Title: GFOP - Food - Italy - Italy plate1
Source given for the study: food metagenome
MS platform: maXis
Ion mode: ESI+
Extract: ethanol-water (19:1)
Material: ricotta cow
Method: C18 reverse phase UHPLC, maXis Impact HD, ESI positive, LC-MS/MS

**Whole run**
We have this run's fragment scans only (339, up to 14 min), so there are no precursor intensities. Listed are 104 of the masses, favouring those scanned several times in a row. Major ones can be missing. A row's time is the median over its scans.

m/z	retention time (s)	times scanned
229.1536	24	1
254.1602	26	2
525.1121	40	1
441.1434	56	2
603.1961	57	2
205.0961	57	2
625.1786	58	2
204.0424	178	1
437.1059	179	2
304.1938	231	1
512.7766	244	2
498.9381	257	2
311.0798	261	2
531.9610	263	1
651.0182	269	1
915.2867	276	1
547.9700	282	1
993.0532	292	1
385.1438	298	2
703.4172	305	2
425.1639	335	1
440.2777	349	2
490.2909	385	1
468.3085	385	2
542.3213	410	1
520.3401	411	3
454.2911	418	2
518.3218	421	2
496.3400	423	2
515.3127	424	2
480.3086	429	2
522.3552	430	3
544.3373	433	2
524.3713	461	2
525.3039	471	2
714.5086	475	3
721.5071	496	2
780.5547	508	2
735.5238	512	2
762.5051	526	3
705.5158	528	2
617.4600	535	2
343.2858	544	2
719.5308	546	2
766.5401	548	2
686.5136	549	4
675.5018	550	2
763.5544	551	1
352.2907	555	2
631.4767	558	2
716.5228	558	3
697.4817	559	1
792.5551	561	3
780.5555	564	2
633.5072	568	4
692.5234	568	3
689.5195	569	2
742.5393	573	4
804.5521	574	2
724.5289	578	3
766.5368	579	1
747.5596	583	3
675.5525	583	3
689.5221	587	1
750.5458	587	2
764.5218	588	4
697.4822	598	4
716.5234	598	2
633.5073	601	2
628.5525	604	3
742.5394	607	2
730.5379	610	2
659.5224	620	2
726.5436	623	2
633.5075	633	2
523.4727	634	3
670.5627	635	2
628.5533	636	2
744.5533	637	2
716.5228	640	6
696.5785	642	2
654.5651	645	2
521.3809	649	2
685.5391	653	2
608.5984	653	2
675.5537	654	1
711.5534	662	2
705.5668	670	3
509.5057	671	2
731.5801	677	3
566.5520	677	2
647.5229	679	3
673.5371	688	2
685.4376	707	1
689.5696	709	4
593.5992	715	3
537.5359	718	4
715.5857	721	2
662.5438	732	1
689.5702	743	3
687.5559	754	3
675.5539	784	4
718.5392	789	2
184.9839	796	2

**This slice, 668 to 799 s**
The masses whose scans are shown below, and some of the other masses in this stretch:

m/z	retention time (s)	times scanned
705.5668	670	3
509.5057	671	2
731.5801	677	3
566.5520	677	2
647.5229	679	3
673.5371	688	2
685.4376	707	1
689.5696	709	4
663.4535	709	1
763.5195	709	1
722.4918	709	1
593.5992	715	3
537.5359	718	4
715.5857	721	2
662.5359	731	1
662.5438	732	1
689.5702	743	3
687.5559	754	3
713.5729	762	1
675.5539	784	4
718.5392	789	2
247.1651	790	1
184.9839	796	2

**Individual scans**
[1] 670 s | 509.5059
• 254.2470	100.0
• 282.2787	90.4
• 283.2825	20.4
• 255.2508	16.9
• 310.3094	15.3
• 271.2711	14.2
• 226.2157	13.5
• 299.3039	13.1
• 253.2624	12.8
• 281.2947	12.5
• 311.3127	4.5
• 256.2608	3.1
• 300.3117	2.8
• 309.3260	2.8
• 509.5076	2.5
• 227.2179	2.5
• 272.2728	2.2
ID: [M+H]+ of C32H64N2O2; a weak lead is N-[2-(tetradecanoylamino)ethyl]hexadecanamide, CCCCCCCCCCCCCCCC(=O)NCCNC(=O)CCCCCCCCCCCCC or something close to it. (p = 0.50). Likely class: Fatty Acyls.
Assigned peaks:
226.2157 = C14H28NO+
253.2624 = C16H33N2+
254.2470 = C16H32NO+
271.2711 = C16H35N2O+
299.3039 = C18H39N2O+
310.3094 = C20H40NO+

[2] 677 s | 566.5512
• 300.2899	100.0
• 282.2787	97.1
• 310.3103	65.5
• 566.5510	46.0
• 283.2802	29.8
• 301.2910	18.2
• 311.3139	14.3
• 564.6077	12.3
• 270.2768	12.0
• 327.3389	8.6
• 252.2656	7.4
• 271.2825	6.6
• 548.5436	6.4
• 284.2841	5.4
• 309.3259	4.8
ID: Ion formula probably C36H72NO3+. This spectrum alone may not be enough to confirm it.

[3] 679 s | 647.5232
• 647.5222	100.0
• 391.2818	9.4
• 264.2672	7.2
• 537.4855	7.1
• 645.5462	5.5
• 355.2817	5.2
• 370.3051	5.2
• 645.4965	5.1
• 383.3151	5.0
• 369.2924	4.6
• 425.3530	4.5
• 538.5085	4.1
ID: Ion formula probably C40H71O6+.

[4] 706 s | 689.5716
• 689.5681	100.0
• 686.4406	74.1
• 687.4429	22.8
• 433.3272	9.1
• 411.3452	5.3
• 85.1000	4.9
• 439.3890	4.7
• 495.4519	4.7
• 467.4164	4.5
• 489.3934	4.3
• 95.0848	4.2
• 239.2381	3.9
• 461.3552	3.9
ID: Ion formula probably C41H78NaO6+. This scan alone may not settle the call.

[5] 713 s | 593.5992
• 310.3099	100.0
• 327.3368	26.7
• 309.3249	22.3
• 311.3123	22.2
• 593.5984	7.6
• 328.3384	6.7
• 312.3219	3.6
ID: Ion formula probably C38H77N2O2+. This spectrum alone may not be enough to confirm it.

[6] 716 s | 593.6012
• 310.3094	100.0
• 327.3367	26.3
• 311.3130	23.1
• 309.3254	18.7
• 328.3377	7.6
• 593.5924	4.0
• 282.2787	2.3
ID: Likely CCCCCCCCCCCCCCCCCC(=O)NCCNC(=O)CCCCCCCCCCCCCCCCC or a close isomer (C38H76N2O2, [M+H]+). (p = 0.75). Likely class: Fatty Acyls.
Assigned peaks:
309.3254 = C20H41N2+
310.3094 = C20H40NO+
593.5924 = precursor

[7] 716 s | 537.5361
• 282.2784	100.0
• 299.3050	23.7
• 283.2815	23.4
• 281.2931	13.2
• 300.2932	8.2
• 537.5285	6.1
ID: [M+H]+ of C34H68N2O2; a weak lead is N-[2-(hexadecanoylamino)ethyl]hexadecanamide, CCCCCCCCCCCCCCCC(=O)NCCNC(=O)CCCCCCCCCCCCCCC or something close to it. (p = 0.68).
Assigned peaks:
281.2931 = C18H37N2+
282.2784 = C18H36NO+
299.3050 = C18H39N2O+
537.5285 = precursor

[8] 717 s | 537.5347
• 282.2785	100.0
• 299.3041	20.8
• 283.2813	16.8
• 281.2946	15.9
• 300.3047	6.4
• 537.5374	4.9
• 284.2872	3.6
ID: [M+H]+ of C34H68N2O2; a weak lead is N-[2-(hexadecanoylamino)ethyl]hexadecanamide, CCCCCCCCCCCCCCCC(=O)NCCNC(=O)CCCCCCCCCCCCCCC or something close to it. (p = 0.68).
Assigned peaks:
281.2946 = C18H37N2+
282.2785 = C18H36NO+
299.3041 = C18H39N2O+
537.5374 = precursor

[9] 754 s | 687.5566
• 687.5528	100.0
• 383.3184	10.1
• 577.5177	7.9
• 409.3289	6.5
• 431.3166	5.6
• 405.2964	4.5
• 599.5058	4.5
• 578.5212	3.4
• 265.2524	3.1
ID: Ion formula probably C41H76NaO6+. This scan alone may not settle the call.

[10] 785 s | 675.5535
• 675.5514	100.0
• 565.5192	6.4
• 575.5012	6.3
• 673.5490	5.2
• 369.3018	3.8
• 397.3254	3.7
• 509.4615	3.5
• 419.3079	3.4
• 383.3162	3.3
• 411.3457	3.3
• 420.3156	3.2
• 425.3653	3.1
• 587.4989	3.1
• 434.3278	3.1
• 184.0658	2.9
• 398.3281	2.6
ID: Ion formula probably C40H76NaO6+.

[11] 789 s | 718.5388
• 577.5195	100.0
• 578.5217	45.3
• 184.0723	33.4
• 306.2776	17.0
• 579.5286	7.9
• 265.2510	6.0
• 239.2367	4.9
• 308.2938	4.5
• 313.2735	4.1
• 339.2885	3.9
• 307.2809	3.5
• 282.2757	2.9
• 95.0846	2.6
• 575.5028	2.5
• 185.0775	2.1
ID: The ion is C39H77NO8P+.

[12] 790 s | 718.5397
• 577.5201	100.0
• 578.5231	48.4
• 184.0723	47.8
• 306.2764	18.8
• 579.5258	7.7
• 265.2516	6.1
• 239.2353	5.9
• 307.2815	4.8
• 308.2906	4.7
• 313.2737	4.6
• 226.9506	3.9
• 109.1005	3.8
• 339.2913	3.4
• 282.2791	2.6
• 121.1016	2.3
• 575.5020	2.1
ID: The ion is C39H77NO8P+. (p = 1.00). Likely class: Glycerophospholipids.
Assigned peaks:
239.2353 = C16H31O+
265.2516 = C18H33O+
306.2764 = C20H36NO+
308.2906 = C20H38NO+

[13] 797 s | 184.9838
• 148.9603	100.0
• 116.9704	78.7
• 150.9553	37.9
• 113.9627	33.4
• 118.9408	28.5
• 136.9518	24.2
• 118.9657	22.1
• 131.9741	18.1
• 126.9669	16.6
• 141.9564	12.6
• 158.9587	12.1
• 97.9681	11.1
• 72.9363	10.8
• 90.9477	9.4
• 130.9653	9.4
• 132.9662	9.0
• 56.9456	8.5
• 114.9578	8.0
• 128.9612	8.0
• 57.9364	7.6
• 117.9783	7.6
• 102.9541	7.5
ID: Likely inorganic or metal-containing ion. (p = 0.80)

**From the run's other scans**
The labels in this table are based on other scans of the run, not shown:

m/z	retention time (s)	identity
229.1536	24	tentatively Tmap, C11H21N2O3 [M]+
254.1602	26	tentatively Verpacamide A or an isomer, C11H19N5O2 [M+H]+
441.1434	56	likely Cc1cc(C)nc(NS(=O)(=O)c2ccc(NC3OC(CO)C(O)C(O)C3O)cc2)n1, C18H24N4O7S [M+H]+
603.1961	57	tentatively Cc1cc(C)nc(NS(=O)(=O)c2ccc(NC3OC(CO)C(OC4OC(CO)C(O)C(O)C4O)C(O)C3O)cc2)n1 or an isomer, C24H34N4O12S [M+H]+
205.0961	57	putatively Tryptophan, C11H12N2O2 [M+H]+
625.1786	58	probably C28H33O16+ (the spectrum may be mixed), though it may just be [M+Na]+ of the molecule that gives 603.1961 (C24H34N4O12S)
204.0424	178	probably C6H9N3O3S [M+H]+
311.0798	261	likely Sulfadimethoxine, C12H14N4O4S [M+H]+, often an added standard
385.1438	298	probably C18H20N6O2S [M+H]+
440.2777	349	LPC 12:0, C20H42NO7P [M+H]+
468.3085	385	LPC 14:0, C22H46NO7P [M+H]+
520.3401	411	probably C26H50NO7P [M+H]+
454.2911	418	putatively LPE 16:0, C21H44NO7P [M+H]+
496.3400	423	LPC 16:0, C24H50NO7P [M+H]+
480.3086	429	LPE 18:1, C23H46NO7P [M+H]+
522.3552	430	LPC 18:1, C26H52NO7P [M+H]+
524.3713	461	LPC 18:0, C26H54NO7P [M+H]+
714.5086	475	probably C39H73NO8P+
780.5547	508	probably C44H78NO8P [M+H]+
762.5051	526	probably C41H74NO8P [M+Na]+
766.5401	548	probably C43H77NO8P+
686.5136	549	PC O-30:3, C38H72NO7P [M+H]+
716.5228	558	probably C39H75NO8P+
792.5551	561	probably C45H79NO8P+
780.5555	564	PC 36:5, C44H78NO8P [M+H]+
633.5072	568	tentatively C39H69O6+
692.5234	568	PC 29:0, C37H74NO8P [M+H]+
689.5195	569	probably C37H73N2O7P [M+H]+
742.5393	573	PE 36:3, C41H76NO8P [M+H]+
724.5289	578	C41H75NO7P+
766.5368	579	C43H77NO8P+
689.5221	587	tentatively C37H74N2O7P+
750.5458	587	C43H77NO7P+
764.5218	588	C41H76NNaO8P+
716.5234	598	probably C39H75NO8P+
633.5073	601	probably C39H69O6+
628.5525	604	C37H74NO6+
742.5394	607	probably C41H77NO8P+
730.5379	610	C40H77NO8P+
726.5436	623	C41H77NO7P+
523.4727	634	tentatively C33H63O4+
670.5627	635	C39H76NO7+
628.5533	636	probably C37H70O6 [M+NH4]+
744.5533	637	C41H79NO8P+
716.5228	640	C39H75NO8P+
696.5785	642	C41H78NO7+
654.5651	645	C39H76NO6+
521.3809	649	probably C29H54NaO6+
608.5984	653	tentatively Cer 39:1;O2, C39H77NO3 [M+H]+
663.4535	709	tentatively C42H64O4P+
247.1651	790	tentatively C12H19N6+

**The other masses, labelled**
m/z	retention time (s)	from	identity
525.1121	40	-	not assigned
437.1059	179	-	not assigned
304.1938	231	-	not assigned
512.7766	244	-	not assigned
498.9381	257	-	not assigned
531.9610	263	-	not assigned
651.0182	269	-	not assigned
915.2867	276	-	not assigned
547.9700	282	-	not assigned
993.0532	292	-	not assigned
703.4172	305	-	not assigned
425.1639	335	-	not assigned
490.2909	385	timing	probably [M+Na]+ of the molecule that gives 468.3085 (LPC 14:0)
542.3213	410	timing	probably [M+Na]+ of the molecule that gives 520.3401 (C26H50NO7P)
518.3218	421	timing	probably [M+Na]+ of the molecule that gives 496.3400 (LPC 16:0)
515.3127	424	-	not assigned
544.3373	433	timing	probably [M+Na]+ of the molecule that gives 522.3552 (LPC 18:1)
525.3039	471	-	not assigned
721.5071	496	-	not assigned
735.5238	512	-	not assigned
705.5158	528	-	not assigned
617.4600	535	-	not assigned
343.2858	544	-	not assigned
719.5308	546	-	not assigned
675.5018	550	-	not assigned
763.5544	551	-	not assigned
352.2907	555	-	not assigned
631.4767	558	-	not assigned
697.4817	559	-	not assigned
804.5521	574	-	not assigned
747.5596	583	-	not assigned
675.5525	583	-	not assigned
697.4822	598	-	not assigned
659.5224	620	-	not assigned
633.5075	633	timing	probably [M+Na]+ of the molecule that gives 628.5533 (C37H70O6)
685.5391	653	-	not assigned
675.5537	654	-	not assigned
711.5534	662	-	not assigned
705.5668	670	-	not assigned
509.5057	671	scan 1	tentatively N-[2-(tetradecanoylamino)ethyl]hexadecanamide or an isomer, C32H64N2O2 [M+H]+, usually a lab contaminant
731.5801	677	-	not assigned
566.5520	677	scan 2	tentatively C36H72NO3+
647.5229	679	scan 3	tentatively C40H71O6+
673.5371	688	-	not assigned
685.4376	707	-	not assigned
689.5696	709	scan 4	tentatively C41H78NaO6+
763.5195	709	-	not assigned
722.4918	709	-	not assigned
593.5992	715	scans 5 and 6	likely CCCCCCCCCCCCCCCCCC(=O)NCCNC(=O)CCCCCCCCCCCCCCCCC or an isomer, C38H76N2O2 [M+H]+, usually a lab contaminant
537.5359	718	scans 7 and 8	tentatively N-[2-(hexadecanoylamino)ethyl]hexadecanamide or an isomer, C34H68N2O2 [M+H]+, usually a lab contaminant
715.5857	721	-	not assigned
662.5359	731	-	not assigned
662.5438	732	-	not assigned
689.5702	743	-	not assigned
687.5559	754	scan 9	tentatively C41H76NaO6+
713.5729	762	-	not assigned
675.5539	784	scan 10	tentatively C40H76NaO6+
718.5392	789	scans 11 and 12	probably C39H77NO8P+
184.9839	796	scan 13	probably an inorganic or metal-containing ion

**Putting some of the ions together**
- At 385 s, 2 masses probably come from one molecule, LPC 14:0 (C22H46NO7P): 468.3085 [M+H]+ and 490.2909 [M+Na]+.
- At 411 s, 2 masses probably come from one molecule, C26H50NO7P: 520.3401 [M+H]+ and 542.3213 [M+Na]+.
- At 423 s, 2 masses probably come from one molecule, LPC 16:0 (C24H50NO7P): 496.3400 [M+H]+ and 518.3218 [M+Na]+.
- At 430 s, 2 masses probably come from one molecule, LPC 18:1 (C26H52NO7P): 522.3552 [M+H]+ and 544.3373 [M+Na]+.
- At 636 s, 2 masses probably come from one molecule, C37H70O6: 628.5533 [M+NH4]+ and 633.5075 [M+Na]+.